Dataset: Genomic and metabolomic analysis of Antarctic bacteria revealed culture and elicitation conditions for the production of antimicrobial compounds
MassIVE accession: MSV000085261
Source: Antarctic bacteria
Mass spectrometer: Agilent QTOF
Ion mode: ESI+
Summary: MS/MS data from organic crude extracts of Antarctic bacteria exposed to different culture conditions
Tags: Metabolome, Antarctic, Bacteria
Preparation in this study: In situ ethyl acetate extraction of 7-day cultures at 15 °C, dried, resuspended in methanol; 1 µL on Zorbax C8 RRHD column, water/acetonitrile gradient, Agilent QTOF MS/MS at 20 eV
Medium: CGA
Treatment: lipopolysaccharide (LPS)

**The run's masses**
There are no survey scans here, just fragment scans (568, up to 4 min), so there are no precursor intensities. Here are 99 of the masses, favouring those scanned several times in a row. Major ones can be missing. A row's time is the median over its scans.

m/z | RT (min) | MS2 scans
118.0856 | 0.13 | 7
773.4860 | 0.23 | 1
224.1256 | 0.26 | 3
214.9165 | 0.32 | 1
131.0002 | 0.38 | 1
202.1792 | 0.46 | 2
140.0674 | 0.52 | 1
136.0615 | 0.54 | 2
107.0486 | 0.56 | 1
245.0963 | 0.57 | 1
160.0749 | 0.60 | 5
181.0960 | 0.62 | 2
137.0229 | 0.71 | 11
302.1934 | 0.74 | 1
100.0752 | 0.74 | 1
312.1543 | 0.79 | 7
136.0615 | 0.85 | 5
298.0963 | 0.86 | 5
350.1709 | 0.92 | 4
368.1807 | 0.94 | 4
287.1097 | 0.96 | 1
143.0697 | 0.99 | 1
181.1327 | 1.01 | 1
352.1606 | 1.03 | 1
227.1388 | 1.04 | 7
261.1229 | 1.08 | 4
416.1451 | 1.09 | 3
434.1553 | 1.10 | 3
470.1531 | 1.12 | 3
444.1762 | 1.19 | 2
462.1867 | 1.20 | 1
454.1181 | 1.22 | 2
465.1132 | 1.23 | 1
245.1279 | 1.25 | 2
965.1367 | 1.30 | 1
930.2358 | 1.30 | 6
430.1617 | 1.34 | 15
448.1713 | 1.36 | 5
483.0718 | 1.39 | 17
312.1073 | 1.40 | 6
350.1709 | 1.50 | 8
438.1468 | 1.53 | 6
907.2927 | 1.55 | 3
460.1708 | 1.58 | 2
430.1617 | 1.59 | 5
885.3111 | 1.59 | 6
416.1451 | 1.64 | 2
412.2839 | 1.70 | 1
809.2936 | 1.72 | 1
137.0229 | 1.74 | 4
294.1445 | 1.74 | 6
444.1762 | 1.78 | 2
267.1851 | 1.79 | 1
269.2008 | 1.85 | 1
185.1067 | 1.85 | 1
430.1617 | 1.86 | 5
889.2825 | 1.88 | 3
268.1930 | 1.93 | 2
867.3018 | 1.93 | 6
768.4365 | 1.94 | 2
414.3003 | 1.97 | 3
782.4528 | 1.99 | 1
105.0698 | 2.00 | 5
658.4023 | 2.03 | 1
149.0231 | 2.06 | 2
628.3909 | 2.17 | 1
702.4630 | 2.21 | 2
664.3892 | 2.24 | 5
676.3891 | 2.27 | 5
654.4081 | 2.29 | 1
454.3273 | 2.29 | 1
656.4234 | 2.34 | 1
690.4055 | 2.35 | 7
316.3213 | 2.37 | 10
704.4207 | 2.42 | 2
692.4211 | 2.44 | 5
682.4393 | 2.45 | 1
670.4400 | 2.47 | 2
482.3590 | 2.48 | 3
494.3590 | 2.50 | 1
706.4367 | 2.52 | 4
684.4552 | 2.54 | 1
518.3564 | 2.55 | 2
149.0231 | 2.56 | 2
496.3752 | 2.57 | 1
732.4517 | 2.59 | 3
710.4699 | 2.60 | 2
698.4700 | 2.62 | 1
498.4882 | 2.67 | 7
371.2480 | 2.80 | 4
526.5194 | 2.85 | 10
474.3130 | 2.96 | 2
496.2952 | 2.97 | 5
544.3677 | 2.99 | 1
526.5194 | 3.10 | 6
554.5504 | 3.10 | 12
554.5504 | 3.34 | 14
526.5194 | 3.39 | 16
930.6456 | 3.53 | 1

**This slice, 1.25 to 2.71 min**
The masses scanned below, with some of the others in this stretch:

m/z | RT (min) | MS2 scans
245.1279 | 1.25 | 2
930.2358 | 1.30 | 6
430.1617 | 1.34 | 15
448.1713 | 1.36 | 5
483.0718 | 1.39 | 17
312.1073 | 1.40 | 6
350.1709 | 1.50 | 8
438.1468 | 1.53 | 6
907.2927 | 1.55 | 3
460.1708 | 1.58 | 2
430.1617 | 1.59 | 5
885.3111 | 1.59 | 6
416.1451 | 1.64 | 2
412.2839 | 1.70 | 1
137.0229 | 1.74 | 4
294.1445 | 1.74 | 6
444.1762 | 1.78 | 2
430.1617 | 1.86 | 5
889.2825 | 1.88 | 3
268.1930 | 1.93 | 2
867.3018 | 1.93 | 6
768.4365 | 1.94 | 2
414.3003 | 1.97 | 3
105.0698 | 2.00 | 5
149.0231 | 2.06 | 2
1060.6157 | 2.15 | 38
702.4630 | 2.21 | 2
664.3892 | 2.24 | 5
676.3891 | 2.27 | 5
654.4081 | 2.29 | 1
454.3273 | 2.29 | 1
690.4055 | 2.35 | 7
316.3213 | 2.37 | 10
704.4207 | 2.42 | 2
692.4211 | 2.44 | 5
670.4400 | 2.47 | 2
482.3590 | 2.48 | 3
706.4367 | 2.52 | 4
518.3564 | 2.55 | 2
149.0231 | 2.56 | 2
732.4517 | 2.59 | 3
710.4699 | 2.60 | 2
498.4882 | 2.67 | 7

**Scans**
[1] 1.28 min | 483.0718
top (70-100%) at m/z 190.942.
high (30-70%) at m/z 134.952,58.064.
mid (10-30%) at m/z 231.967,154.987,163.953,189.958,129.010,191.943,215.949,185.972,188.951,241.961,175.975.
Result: Likely inorganic or metal-containing ion.

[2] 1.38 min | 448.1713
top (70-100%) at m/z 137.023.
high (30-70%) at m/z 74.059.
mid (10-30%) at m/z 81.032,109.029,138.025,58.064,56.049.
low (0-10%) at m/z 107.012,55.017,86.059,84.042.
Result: Small ions: 74.059 C3H8NO+, 58.064 C3H8N+, 56.049 C3H6N+, 55.017 C3H3O+. No confident formula. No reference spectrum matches.

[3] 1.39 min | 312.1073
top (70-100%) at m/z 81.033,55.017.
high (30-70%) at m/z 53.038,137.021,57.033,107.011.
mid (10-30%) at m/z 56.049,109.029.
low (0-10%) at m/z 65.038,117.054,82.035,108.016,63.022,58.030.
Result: C14H18NO7+; most likely C14H17NO7 as [M+H]+. No structure assigned.
Peak assignments:
137.021 = C7H5O3+ (loss of C7H13NO4)
117.054 = C5H9O3+ (loss of C9H9NO4)
109.029 = C6H5O2+
81.033 = C5H5O+
65.038 = C5H5+
63.022 = C5H3+
58.030 = C2H4NO+
57.033 = C3H5O+
56.049 = C3H6N+
55.017 = C3H3O+
53.038 = C4H5+

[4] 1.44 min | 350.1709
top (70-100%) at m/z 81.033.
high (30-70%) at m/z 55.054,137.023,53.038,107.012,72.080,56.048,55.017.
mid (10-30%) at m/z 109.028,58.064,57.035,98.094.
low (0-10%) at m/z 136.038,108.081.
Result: Small ions: 108.081 C7H10N+, 72.080 C4H10N+, 58.064 C3H8N+, 57.035 C3H5O+, 56.048 C3H6N+, 55.054 C4H7+, 55.017 C3H3O+. Ranked ion formulas (unconfirmed): C17H24N3O5+ 0.10. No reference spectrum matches.

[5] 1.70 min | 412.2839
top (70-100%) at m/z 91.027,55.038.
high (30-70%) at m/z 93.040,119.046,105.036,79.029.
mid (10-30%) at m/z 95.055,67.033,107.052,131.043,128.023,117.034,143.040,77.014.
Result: Best ion formula, uncertain: C26H38NO3+. Another ion of the same compound would help confirm this. Some main peaks are unassigned, so the spectrum may be mixed.

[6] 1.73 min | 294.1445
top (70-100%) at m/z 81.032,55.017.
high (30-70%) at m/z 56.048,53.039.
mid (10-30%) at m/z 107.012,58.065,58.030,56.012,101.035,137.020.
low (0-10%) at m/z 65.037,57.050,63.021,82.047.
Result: Small ions: 58.065 C3H8N+, 58.030 C2H4NO+, 56.048 C3H6N+, 56.012 C2H2NO+, 55.017 C3H3O+, 53.039 C4H5+. Ranked ion formulas (unconfirmed): C14H20N3O4+ 0.40. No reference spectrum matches.

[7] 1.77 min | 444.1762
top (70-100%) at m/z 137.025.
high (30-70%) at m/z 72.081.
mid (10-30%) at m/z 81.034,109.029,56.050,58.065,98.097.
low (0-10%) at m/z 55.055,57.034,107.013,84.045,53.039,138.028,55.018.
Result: C22H26N3O7+; most likely C22H25N3O7 as [M+H]+. No structure assigned.
Peak assignments:
109.029 = C6H5O2+
98.097 = C6H12N+
84.045 = C4H6NO+
81.034 = C5H5O+
72.081 = C4H10N+
58.065 = C3H8N+
57.034 = C3H5O+
56.050 = C3H6N+
55.055 = C4H7+
55.018 = C3H3O+
53.039 = C4H5+
Chance of each structure for C22H25N3O7 [M+H]+:
53% Photobactin, CC1OC(c2cccc(O)c2O)=NC1C(=O)NCCCCNC(=O)c1cccc(O)c1O
47% other

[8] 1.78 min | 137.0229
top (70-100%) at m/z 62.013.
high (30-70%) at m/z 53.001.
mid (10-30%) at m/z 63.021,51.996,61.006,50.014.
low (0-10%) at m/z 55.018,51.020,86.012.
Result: The ion is C7H5O3+.
Peak assignments:
63.021 = C5H3+ (loss of C2H2O3)
55.018 = C3H3O+ (loss of C4H2O2)
53.001 = C3HO+ (loss of C4H4O2)

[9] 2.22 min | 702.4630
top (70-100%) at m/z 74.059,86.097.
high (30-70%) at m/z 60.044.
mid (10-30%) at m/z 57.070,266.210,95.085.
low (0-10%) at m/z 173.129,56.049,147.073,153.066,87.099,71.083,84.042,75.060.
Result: Small ions: 95.085 C7H11+, 86.097 C5H12N+, 74.059 C3H8NO+, 60.044 C2H6NO+, 57.070 C4H9+, 56.049 C3H6N+. No confident formula. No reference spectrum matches.

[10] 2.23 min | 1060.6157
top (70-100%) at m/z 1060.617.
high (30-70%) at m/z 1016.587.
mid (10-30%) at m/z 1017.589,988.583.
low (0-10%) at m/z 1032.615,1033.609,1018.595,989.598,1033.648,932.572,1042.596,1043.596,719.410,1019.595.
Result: Precursor loses HCN to 1033.609, CO to 1032.615. No confident formula. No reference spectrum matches.

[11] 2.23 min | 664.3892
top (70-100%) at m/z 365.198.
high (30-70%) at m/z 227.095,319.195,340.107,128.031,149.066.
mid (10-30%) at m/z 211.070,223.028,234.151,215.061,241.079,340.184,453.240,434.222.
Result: Best ion formula, uncertain: C31H55N5NaO9+. Another ion of the same compound would help confirm this.
Peak assignments:
128.031 = C3H7NNaO3+

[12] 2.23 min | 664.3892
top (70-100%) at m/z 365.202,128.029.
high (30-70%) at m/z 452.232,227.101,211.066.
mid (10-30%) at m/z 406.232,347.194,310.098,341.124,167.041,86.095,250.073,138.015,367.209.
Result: Best ion formula, uncertain: C31H55N5NaO9+. Another ion of the same compound would help confirm this.
Peak assignments:
211.066 = C4H11N4O6+
86.095 = C5H12N+

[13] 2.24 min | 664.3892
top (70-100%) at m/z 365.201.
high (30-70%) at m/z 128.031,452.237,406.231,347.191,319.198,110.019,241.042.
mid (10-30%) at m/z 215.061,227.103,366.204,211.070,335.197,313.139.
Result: Best ion formula, uncertain: C31H55N5NaO9+. Another ion of the same compound would help confirm this.
Peak assignments:
128.031 = C3H7NNaO3+

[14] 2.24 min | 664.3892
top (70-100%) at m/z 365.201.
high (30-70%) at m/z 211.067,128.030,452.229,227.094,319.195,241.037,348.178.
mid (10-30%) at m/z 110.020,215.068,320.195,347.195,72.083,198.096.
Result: Best ion formula, uncertain: C31H55N5NaO9+. Another ion of the same compound would help confirm this.
Peak assignments:
128.030 = C3H7NNaO3+
110.020 = C3H5NNaO2+

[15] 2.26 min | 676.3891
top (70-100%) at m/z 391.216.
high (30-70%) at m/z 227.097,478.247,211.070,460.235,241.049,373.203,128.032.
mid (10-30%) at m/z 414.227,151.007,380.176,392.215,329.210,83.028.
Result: C32H55N5NaO9+; most likely C32H55N5O9 as [M+Na]+. No structure assigned. Another ion of the same compound would help confirm this.
Peak assignments:
227.097 = C5H15N4O6+

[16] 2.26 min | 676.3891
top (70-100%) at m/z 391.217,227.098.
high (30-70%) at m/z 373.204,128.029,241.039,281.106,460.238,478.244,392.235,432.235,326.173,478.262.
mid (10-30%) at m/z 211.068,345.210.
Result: C32H55N5NaO9+; most likely C32H55N5O9 as [M+Na]+. No structure assigned. Another ion of the same compound would help confirm this.

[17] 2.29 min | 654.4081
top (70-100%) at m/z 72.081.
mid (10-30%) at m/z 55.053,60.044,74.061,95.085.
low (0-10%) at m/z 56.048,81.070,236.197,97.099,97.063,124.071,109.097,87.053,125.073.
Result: Comes out with scan 15, and together they fit one molecule, C32H55N5O9, as [M+Na]+ there and [M+H]+ here. [M+H]+ of C32H55N5O9; a weak lead is Stephensiolide E, CCCCCCC=CCCCC(=O)NC1C(=O)NC(CO)C(=O)NC(CO)C(=O)NC(C(C)C)C(=O)NC(C(C)C)C(=O)OC1C or something close to it.
Peak assignments:
236.197 = C10H26N3O3+
97.099 = C7H13+
95.085 = C7H11+
81.070 = C6H9+
74.061 = C3H8NO+
72.081 = C4H10N+
60.044 = C2H6NO+
56.048 = C3H6N+
55.053 = C4H7+
Chance of each structure for C32H55N5O9 [M+H]+:
34% Stephensiolide E, CCCCCCC=CCCCC(=O)NC1C(=O)NC(CO)C(=O)NC(CO)C(=O)NC(C(C)C)C(=O)NC(C(C)C)C(=O)OC1C
66% other

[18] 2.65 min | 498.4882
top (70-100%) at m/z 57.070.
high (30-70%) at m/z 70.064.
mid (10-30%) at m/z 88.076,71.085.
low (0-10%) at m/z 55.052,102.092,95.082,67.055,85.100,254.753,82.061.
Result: The ion is C31H64NO3+.
Peak assignments:
85.100 = C6H13+
71.085 = C5H11+
67.055 = C5H7+
57.070 = C4H9+

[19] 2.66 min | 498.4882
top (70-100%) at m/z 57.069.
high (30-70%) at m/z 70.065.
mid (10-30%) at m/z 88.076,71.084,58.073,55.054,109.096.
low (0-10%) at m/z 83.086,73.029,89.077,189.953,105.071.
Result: The ion is C31H64NO3+.
Peak assignments:
105.071 = C8H9+
83.086 = C6H11+
73.029 = C3H5O2+
71.084 = C5H11+
57.069 = C4H9+
55.054 = C4H7+

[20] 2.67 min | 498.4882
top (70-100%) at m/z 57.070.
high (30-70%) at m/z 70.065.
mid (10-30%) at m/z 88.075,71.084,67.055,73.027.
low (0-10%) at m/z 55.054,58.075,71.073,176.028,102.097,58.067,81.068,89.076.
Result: The ion is C31H64NO3+.
Peak assignments:
81.068 = C6H9+
73.027 = C3H5O2+
71.084 = C5H11+
67.055 = C5H7+
57.070 = C4H9+
55.054 = C4H7+

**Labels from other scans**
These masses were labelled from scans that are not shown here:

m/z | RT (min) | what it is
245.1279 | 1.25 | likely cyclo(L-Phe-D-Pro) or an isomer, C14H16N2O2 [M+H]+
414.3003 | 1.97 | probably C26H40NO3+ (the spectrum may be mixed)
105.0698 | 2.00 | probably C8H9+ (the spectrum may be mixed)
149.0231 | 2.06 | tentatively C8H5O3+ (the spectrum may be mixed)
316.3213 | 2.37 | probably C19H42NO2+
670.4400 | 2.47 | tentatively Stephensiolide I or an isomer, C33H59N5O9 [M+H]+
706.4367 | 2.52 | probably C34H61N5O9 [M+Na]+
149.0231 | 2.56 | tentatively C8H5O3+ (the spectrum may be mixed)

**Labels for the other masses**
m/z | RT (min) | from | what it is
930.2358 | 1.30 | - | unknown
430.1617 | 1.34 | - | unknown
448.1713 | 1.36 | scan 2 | unknown
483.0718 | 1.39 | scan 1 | probably an inorganic or metal-containing ion
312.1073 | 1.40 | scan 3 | probably C14H17NO7 [M+H]+
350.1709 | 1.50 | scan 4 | unknown
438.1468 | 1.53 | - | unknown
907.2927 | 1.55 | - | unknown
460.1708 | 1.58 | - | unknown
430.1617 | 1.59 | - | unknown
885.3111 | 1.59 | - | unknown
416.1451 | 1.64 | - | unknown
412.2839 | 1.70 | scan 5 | tentatively C26H38NO3+ (the spectrum may be mixed)
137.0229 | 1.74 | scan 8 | C7H5O3+
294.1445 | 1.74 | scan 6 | unknown
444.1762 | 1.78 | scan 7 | probably C22H25N3O7 [M+H]+
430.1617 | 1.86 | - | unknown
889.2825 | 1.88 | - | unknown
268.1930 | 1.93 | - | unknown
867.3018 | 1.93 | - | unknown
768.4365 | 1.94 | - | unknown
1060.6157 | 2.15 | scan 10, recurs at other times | unknown (perhaps background, or a peak's tail)
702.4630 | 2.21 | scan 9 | unknown
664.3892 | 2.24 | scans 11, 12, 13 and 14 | tentatively C31H55N5NaO9+
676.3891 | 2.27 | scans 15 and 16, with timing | probably [M+Na]+ of the molecule that gives 654.4081 (tentatively Stephensiolide E or an isomer)
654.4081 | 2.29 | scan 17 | tentatively Stephensiolide E or an isomer, C32H55N5O9 [M+H]+
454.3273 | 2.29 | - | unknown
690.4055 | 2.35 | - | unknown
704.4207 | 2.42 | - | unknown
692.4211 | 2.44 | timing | probably [M+Na]+ of the molecule that gives 670.4400 (tentatively Stephensiolide I or an isomer)
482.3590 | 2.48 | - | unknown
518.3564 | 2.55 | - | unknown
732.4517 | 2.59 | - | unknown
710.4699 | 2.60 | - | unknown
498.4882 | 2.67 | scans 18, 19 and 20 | C31H64NO3+

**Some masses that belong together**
- At 2.29 min, 2 masses probably come from one molecule, tentatively Stephensiolide E or an isomer (C32H55N5O9): 654.4081 [M+H]+ and 676.3891 [M+Na]+.
- At 2.47 min, 2 masses probably come from one molecule, tentatively Stephensiolide I or an isomer (C33H59N5O9): 670.4400 [M+H]+ and 692.4211 [M+Na]+.